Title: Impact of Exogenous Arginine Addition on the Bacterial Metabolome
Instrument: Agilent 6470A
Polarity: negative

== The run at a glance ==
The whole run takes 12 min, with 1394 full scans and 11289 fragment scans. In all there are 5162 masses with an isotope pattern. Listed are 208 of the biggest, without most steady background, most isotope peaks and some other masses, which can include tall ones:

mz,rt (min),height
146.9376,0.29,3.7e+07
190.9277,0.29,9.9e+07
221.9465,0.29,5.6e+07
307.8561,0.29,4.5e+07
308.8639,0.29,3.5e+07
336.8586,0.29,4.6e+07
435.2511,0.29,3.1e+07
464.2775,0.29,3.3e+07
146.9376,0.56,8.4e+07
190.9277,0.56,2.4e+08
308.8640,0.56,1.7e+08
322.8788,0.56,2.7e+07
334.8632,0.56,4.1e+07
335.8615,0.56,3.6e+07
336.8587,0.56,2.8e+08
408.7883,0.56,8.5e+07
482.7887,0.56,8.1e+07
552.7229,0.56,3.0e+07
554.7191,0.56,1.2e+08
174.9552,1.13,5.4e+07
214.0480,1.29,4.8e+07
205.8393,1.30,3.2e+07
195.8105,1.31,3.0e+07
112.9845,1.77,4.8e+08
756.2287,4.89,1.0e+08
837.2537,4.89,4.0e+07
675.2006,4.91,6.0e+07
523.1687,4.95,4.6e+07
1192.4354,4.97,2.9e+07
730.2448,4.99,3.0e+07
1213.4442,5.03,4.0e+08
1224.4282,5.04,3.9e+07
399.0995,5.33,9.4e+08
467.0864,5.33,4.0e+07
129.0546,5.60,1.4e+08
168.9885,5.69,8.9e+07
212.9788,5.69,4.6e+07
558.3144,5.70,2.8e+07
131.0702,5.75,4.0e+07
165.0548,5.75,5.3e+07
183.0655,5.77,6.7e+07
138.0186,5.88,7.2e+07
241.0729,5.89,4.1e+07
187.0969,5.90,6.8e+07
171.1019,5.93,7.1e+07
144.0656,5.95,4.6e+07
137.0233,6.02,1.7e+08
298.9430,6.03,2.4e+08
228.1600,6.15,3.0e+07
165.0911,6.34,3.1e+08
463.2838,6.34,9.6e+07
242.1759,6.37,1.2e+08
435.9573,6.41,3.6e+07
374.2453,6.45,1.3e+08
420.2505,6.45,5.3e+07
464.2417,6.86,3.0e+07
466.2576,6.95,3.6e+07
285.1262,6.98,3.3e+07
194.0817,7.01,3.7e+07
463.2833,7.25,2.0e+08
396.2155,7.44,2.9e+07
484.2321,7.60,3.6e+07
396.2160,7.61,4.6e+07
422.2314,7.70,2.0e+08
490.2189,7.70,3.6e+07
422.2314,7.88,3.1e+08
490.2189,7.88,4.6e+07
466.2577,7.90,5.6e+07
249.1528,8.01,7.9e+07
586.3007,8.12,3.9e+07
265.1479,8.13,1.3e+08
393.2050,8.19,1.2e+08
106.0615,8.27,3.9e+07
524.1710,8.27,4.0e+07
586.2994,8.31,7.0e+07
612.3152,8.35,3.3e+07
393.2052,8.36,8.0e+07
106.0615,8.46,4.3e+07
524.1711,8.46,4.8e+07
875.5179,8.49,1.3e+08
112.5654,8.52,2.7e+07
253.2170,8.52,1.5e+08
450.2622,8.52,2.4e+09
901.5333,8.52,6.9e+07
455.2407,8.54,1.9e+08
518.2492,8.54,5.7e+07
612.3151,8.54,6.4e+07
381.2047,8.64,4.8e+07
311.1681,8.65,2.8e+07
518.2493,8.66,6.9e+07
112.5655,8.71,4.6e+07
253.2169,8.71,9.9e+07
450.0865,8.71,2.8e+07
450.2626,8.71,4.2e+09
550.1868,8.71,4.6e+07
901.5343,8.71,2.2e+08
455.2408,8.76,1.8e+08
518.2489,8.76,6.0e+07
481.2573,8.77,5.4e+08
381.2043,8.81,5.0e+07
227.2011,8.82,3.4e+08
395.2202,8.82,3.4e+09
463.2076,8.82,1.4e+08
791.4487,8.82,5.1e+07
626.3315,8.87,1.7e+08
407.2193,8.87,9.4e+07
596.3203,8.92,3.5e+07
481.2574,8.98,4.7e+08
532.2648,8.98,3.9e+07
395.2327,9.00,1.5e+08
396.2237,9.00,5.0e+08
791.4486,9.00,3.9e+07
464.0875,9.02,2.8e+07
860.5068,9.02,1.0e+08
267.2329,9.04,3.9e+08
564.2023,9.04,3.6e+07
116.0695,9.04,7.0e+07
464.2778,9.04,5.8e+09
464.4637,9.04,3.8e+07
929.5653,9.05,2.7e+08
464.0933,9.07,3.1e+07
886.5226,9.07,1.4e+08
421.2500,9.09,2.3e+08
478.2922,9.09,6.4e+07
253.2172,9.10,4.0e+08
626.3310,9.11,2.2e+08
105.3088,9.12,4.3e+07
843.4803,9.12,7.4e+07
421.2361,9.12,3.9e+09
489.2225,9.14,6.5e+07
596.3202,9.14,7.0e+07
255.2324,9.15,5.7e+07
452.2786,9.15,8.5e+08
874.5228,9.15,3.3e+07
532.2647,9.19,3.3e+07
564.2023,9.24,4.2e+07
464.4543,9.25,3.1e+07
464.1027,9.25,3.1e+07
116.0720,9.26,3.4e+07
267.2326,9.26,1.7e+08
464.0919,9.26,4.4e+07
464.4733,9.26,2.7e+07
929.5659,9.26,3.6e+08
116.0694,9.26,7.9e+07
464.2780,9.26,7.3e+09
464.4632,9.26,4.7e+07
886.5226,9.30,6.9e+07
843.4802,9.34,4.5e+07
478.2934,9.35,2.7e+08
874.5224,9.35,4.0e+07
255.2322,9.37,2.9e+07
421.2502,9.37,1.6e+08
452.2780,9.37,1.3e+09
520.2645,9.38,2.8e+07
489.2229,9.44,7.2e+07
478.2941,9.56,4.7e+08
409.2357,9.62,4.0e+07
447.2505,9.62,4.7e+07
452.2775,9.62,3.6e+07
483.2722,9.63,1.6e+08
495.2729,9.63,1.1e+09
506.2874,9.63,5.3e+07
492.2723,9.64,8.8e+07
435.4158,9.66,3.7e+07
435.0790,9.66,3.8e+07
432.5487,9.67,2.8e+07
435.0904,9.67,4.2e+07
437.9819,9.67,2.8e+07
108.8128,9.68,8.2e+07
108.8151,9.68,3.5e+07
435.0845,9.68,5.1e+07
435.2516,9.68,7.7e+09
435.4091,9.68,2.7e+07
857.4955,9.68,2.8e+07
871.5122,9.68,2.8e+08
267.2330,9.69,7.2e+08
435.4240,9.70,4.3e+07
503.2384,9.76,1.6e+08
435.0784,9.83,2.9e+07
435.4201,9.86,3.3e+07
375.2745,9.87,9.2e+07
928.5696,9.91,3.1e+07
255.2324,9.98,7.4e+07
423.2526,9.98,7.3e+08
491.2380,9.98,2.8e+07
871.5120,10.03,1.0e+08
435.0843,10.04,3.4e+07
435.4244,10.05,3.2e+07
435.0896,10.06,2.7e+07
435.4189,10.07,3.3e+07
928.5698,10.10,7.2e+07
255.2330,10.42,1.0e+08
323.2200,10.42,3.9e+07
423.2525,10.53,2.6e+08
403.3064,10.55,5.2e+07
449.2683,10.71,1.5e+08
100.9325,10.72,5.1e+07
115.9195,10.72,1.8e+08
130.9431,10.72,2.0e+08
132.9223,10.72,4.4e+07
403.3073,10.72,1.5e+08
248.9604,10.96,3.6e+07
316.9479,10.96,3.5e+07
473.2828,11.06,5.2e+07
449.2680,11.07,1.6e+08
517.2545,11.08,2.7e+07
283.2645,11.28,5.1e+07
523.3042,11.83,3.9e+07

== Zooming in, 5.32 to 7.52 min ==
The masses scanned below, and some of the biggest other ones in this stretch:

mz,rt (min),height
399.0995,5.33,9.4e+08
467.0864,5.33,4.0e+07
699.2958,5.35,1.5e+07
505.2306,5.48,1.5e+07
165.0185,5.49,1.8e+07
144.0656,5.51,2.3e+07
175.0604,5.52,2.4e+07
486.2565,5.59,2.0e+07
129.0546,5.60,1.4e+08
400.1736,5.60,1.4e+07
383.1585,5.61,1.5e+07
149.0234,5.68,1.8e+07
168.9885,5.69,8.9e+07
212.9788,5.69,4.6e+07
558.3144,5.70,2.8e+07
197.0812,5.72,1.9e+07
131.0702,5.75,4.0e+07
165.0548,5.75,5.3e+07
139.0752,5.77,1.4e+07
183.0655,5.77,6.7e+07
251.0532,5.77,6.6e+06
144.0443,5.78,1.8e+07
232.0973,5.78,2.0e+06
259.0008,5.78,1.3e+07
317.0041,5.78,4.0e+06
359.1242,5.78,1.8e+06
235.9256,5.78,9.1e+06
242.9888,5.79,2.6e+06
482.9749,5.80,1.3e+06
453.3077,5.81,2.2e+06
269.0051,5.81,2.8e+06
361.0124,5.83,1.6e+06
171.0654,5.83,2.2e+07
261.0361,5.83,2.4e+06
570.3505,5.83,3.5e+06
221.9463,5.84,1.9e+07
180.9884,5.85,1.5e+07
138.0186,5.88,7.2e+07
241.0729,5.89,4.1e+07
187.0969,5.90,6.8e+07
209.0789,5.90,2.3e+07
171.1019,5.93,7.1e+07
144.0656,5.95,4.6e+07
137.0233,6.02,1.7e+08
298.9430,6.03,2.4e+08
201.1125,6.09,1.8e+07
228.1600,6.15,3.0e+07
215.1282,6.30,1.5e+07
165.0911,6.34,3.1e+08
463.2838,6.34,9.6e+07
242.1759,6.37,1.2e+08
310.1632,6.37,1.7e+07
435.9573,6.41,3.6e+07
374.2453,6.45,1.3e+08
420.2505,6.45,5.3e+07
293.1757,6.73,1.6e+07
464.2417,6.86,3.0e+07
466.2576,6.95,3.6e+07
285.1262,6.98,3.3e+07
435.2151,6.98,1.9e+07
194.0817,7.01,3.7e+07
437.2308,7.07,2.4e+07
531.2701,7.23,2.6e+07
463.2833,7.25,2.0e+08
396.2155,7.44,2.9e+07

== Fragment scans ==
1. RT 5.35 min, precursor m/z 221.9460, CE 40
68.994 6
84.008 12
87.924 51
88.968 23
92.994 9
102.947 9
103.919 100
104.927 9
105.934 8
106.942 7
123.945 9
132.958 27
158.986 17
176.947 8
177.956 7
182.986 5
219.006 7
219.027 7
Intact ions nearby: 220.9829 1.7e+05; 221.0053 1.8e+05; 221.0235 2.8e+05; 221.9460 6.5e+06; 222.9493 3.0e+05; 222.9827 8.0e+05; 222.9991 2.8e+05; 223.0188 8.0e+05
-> Reads as inorganic or metal-containing ion. (p = 0.80)

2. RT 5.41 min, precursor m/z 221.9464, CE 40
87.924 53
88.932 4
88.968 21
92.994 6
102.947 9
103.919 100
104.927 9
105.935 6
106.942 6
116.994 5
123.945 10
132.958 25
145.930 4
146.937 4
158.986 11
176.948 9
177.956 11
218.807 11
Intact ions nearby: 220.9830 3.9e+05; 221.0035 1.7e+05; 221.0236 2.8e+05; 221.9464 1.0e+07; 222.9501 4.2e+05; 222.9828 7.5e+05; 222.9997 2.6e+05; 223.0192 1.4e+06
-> Reads as inorganic or metal-containing ion. (p = 0.80)

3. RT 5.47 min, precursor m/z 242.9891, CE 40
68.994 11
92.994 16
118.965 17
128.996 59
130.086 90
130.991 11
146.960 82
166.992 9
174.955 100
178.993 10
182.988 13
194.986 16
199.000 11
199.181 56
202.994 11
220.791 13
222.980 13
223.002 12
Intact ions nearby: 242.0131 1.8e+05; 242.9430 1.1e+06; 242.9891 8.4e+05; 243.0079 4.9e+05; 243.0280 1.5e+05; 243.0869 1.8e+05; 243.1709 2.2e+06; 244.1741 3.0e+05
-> Not annotated. The spectrum may be mixed.

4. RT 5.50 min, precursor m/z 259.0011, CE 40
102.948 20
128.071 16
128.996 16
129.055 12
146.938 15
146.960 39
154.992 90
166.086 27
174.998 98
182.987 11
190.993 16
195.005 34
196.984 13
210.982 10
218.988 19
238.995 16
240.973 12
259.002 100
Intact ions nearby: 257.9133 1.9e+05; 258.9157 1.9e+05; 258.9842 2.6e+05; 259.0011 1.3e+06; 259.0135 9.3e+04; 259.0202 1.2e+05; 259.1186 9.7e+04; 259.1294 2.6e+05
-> Tentative composition C6H4F7O3-. The selected precursor is its M+2 isotope peak. (p = 0.74)

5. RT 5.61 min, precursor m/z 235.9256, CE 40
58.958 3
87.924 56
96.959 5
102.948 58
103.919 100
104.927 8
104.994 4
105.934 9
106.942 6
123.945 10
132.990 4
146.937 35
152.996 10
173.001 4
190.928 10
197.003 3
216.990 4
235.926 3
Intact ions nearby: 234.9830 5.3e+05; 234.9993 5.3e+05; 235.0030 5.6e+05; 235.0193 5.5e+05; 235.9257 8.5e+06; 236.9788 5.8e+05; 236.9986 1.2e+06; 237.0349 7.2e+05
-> Reads as inorganic or metal-containing ion. (p = 0.80)

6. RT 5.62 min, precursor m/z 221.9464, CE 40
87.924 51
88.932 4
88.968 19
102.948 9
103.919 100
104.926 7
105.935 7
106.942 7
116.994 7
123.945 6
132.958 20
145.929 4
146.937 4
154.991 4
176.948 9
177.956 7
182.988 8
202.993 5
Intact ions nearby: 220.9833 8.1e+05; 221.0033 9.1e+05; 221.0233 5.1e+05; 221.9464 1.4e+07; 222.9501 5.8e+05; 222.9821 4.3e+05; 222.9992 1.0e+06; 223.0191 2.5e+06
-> Reads as inorganic or metal-containing ion. (p = 0.80)

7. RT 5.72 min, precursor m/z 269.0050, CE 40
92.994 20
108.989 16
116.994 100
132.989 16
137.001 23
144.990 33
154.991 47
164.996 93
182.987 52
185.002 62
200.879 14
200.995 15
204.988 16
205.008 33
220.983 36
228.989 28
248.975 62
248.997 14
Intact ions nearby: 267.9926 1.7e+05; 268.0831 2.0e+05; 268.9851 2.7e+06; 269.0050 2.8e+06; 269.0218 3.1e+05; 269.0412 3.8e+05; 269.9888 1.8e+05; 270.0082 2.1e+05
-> Ion formula C7H4F7O3-; adduct and structure open. (p = 0.90).
Assigned peaks: 248.997: C7H3F6O3- (HF lost); 220.983: C6F7O- (CH4O2 lost); 205.008: C6H3F6O- (CHFO2 lost); 204.988: C6F7- (CH2O2 + H2O lost); 164.996: C6HF4O-; 154.991: C5F5-; 132.989: C5F3O-; 116.994: C5F3-; 108.989: C3F3O-; 92.994: C3F3-

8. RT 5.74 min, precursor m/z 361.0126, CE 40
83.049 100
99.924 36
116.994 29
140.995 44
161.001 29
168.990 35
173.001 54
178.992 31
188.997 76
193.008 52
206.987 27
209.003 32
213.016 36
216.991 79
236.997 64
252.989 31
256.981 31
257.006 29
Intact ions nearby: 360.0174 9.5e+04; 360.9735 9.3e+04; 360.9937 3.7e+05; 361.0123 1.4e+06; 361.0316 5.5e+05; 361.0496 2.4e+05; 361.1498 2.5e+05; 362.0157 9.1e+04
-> Unassigned. The spectrum may be mixed.

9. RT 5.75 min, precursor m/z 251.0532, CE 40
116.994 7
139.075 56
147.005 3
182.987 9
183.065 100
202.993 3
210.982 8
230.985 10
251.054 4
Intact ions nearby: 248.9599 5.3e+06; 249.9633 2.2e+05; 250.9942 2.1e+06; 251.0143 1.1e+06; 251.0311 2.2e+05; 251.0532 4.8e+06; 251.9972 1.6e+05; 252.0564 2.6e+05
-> Ion formula C10H12NaO6-; adduct and structure open. This ion alone may not settle the call. (p = 0.97).
Assigned peaks: 251.054: C10H12NaO6- precursor; 183.065: C9H11O4- (CHNaO2 lost); 139.075: C8H11O2-

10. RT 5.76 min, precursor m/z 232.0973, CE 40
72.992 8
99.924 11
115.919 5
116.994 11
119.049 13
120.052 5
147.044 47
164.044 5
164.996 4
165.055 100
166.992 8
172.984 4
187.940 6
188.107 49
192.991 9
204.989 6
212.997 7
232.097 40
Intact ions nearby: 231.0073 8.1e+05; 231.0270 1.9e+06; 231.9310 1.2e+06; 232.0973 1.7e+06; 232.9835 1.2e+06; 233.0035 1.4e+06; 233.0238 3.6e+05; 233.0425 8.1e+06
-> Ion C13H14NO3-, likely [M-H]- of C13H15NO3; structure open. (p = 0.90).
Assigned peaks: 232.097: C13H14NO3- precursor; 188.107: C12H14NO- (CO2 lost); 165.055: C9H9O3- (C4H5N lost); 147.044: C9H7O2- (C4H7NO lost); 119.049: C8H7O-; 72.992: C2HO3-

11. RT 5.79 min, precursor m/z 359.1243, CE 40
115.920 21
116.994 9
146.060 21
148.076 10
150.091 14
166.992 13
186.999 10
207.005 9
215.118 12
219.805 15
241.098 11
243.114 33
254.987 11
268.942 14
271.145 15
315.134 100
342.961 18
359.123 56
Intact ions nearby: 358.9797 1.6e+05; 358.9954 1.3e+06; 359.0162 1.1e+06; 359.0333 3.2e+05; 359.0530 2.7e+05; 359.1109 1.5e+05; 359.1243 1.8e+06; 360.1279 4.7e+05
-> Tentative composition C18H19N2O6-. (p = 0.57) The spectrum may be mixed.
Ranked candidates for C18H20N2O6 [M-H]-: 3-Methoxytyramine BX, COc1cc(CCN=CC=C2C=C(C(=O)O)NC(C(=O)O)C2)ccc1O (0.15); O=C(O)C(NCCNC(C(=O)O)c1ccccc1O)c1ccc(O)cc1 (0.08); none of these (0.77)
Assigned peaks: 359.123: C18H19N2O6- precursor; 315.134: C17H19N2O4- (CO2 lost); 271.145: C16H19N2O2- (C2O4 lost); 243.114: C14H15N2O2-; 241.098: C14H13N2O2-; 215.118: C13H15N2O-; 186.999: C5H3N2O6-; 150.091: C9H12NO-; 148.076: C9H10NO-; 146.060: C9H8NO-; 116.994: C2HN2O4-

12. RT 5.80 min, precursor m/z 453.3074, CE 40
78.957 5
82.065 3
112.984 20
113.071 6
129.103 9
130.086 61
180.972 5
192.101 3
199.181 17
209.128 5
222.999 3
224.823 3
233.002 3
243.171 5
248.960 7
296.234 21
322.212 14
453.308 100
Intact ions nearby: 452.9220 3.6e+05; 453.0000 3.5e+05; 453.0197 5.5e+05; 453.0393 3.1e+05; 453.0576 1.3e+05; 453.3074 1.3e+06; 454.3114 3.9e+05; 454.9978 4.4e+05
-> Ion formula C23H41N4O5-; adduct and structure open. (p = 1.00).
Assigned peaks: 453.308: C23H41N4O5- precursor; 322.212: C17H28N3O3-; 243.171: C12H23N2O3-; 209.128: C11H17N2O2-; 199.181: C11H23N2O-; 130.086: C6H12NO2-; 129.103: C6H13N2O-; 113.071: C5H9N2O-; 82.065: C5H8N-

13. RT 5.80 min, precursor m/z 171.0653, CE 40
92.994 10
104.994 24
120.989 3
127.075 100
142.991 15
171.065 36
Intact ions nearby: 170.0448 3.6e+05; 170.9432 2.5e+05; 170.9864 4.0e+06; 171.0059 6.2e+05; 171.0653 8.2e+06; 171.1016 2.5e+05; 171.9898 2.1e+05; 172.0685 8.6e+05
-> Ion C8H11O4-, likely [M-H]- of C8H12O4; structure open. (p = 0.97).
Ranked candidates for C8H12O4 [M-H]-: 1,4-Cyclohexanedicarboxylic acid, O=C(O)C1CCC(C(=O)O)CC1 (0.30); 1,3-Cyclohexanedicarboxylic acid, O=C(O)C1CCCC(C(=O)O)C1 (0.06); cyclohexane-1,1-dicarboxylic acid, O=C(O)C1(C(=O)O)CCCCC1 (0.05); 1,2-Cyclohexanedicarboxylic acid, O=C(O)C1CCCCC1C(=O)O (0.04); none of these (0.55)
Assigned peaks: 171.065: C8H11O4- precursor; 127.075: C7H11O2- (CO2 lost)

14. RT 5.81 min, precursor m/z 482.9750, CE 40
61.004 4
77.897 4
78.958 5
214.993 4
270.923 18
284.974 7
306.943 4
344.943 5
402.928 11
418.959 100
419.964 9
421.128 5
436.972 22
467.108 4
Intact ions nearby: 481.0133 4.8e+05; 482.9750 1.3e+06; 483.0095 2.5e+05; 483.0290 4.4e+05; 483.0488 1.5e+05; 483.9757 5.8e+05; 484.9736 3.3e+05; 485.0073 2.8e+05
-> Reads as inorganic or metal-containing ion. (p = 0.65)

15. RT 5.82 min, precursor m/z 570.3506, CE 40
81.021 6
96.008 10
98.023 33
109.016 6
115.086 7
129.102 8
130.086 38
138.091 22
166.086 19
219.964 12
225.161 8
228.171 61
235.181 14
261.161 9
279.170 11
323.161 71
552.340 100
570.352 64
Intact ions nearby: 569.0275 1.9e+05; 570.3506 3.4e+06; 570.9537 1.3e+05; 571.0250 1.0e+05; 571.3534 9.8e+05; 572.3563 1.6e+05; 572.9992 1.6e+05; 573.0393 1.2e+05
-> Ion C27H48N5O8-, likely [M-H]- of C27H49N5O8; structure open. (p = 1.00). Class: Carboxylic acids and derivatives.
Assigned peaks: 570.352: C27H48N5O8- precursor; 552.340: C27H46N5O7- (H2O lost); 323.161: C16H23N2O5-; 279.170: C15H23N2O3-; 261.161: C15H21N2O2-; 235.181: C14H23N2O-; 228.171: C11H22N3O2-; 225.161: C12H21N2O2-; 166.086: C9H12NO2-; 138.091: C8H12NO-; 130.086: C6H12NO2-; 129.102: C6H13N2O-; 115.086: C5H11N2O-; 98.023: C4H4NO2-; 96.008: C4H2NO2-

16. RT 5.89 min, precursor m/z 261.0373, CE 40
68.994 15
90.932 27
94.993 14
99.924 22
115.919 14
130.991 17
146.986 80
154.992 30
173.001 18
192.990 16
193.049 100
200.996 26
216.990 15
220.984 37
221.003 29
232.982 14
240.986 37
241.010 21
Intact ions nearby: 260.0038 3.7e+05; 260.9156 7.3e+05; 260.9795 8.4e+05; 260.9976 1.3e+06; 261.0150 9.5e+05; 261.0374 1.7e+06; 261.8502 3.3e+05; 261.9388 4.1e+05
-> Tentative composition C11H10NaO6-. This ion alone may not settle the call. The spectrum may be mixed.

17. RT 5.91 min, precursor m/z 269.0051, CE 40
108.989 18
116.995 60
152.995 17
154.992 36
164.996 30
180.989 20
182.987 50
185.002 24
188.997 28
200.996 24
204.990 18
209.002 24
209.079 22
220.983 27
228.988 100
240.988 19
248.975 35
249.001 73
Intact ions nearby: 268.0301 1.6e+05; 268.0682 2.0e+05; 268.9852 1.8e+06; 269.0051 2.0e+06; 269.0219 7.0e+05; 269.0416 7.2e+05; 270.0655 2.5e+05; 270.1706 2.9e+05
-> Tentative composition C7H4F7O3-. A better scan would help confirm this. (p = 0.89) The spectrum may be mixed.
Assigned peaks: 220.983: C6F7O- (CH4O2 lost); 209.002: C5H3F6O2- (C2HFO lost); 200.996: C6H2F5O2- (CH2F2O lost); 188.997: C5H2F5O2- (C2H2F2O lost); 180.989: C4F7- (C3H4O3 lost); 164.996: C6HF4O-; 154.992: C5F5-; 152.995: C5HF4O-; 116.995: C5F3-; 108.989: C3F3O-

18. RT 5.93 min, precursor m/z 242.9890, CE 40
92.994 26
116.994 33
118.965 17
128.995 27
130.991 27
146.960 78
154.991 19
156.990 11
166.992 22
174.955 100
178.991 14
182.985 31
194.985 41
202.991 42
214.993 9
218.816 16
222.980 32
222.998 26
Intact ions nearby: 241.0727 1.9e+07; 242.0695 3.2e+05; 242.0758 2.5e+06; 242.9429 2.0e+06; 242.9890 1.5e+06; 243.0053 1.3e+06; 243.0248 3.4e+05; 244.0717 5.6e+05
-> Tentative composition C8H2F5O3-. The selected precursor is its M+2 isotope peak. The spectrum may be mixed.

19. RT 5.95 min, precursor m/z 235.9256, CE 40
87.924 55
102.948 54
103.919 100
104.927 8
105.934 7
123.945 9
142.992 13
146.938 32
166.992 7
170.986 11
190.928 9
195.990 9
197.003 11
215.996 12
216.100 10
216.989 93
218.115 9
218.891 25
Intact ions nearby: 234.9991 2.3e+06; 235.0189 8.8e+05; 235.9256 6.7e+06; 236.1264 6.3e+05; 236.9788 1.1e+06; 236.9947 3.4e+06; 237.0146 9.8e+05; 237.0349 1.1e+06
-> Reads as inorganic or metal-containing ion. A better scan would help confirm this. (p = 0.78)

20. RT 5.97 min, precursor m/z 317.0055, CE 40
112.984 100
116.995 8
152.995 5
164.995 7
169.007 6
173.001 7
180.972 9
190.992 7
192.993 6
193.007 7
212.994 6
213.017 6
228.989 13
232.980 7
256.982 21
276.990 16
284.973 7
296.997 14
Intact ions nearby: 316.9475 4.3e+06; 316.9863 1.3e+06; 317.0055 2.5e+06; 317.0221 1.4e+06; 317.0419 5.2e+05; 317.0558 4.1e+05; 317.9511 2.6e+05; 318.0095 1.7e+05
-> Unknown. The spectrum may be mixed.

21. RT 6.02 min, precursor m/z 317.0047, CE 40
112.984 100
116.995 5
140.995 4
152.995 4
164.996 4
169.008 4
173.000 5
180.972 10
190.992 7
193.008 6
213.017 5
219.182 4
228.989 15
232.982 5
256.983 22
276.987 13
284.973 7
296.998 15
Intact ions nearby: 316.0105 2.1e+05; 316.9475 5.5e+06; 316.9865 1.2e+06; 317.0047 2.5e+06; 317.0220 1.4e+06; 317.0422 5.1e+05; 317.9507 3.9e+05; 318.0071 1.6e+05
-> Not annotated. The spectrum may be mixed.

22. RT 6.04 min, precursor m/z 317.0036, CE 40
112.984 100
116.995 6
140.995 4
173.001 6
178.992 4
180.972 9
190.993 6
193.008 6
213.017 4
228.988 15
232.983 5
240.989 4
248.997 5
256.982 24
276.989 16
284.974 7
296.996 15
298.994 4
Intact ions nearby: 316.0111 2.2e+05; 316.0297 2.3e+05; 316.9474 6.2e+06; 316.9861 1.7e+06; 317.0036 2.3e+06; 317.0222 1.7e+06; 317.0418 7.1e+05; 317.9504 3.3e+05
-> Unknown. The spectrum may be mixed.

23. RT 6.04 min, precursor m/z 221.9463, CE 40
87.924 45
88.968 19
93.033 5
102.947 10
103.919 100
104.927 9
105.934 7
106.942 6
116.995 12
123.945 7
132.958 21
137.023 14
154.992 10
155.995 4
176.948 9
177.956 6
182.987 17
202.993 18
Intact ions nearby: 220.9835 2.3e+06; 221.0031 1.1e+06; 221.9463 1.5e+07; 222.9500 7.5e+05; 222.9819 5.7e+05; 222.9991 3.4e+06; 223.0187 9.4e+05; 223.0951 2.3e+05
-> Reads as inorganic or metal-containing ion. (p = 0.80)

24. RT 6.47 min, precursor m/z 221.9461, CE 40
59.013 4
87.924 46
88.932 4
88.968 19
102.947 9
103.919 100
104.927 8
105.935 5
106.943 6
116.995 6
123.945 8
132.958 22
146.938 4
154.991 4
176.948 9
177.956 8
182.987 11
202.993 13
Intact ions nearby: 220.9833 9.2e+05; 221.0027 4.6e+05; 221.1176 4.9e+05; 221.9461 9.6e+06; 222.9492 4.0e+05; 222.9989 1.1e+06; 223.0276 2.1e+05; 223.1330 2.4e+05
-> Reads as inorganic or metal-containing ion. (p = 0.80)

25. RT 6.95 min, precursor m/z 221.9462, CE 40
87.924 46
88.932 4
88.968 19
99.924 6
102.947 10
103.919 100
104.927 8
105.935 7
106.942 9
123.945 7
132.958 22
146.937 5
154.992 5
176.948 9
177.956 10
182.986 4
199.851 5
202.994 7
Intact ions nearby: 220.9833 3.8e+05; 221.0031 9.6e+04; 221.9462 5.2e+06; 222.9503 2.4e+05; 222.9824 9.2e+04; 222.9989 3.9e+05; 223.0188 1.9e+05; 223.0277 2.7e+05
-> Reads as inorganic or metal-containing ion. (p = 0.80)

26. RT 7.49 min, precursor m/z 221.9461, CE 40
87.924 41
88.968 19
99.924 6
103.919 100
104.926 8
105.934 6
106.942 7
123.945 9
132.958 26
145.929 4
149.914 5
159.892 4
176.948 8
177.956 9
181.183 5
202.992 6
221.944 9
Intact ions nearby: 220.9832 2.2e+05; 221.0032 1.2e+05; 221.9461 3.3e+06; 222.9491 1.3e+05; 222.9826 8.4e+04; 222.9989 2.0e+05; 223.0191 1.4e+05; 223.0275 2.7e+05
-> Reads as inorganic or metal-containing ion. (p = 0.80)

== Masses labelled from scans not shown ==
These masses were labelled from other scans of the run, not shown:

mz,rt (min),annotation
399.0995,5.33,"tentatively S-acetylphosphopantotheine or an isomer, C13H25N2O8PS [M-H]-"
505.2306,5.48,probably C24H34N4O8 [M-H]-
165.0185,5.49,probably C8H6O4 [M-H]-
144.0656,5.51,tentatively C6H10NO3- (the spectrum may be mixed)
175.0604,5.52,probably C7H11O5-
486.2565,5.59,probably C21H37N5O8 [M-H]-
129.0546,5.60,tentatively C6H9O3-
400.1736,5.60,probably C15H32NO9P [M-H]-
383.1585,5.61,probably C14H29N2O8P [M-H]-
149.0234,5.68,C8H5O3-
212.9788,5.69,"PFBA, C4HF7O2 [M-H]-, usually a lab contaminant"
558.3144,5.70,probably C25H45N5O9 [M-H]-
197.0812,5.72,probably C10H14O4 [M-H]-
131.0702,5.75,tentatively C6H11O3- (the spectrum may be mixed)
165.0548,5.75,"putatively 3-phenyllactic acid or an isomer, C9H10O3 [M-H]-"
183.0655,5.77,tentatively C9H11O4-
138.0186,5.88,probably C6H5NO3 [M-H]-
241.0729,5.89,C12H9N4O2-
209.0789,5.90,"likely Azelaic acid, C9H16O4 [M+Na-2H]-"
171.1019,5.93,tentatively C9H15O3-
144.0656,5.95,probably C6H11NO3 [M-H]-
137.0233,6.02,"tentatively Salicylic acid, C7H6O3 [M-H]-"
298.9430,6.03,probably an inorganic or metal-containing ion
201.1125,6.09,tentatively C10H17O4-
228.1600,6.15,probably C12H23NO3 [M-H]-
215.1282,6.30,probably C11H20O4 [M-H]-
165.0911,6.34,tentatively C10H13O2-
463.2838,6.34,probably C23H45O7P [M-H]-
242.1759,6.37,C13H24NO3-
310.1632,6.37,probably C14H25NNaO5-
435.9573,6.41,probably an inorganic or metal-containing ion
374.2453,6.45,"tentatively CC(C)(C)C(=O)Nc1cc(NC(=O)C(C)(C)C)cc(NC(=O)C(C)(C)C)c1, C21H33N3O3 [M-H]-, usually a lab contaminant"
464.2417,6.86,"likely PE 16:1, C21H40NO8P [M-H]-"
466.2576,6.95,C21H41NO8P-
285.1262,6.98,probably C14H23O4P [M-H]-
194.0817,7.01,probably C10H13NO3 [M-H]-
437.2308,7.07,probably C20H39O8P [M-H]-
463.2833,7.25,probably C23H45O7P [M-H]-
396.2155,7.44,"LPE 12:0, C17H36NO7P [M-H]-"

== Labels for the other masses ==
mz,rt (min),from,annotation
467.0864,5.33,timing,probably [M-H+HCOONa]- of the molecule that gives 399.0995 (tentatively S-acetylphosphopantotheine or an isomer)
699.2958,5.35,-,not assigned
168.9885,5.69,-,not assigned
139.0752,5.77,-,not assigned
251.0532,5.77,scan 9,probably C10H12NaO6-
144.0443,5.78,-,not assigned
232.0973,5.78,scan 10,probably C13H15NO3 [M-H]-
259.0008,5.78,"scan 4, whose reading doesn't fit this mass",not assigned
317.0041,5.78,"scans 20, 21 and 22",not assigned
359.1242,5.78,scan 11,tentatively C18H19N2O6- (the spectrum may be mixed)
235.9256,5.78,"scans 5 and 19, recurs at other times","probably an inorganic or metal-containing ion (perhaps background, or a peak's tail)"
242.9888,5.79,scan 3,not assigned
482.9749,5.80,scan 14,probably an inorganic or metal-containing ion
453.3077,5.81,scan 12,C23H41N4O5-
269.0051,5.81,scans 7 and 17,C7H4F7O3-
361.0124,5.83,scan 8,not assigned
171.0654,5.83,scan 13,probably C8H12O4 [M-H]-
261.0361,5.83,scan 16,tentatively C11H10NaO6- (the spectrum may be mixed)
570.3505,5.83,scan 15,probably C27H49N5O8 [M-H]-
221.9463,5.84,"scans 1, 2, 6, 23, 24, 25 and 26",probably an inorganic or metal-containing ion
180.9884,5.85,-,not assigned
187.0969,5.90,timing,probably [M-H]- of the molecule that gives 209.0789 (likely Azelaic acid)
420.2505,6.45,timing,"probably [M+HCOO]- of the molecule that gives 374.2453 (C21H33N3O3), usually a lab contaminant"
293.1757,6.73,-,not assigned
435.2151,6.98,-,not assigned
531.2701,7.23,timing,probably [M-H+HCOONa]- of the molecule that gives 463.2833 (C23H45O7P)

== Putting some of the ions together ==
- At 5.33 min, 2 masses probably come from one molecule, tentatively S-acetylphosphopantotheine or an isomer (C13H25N2O8PS): 399.0995 [M-H]- and 467.0864 [M-H+HCOONa]-.
- At 5.90 min, 2 masses probably come from one molecule, likely Azelaic acid (C9H16O4): 209.0789 [M+Na-2H]- and 187.0969 [M-H]-.
- At 6.45 min, 2 masses probably come from one molecule, tentatively CC(C)(C)C(=O)Nc1cc(NC(=O)C(C)(C)C)cc(NC(=O)C(C)(C)C)c1 (C21H33N3O3), usually a lab contaminant: 374.2453 [M-H]- and 420.2505 [M+HCOO]-.
- At 7.25 min, 2 masses probably come from one molecule, C23H45O7P: 463.2833 [M-H]- and 531.2701 [M-H+HCOONa]-.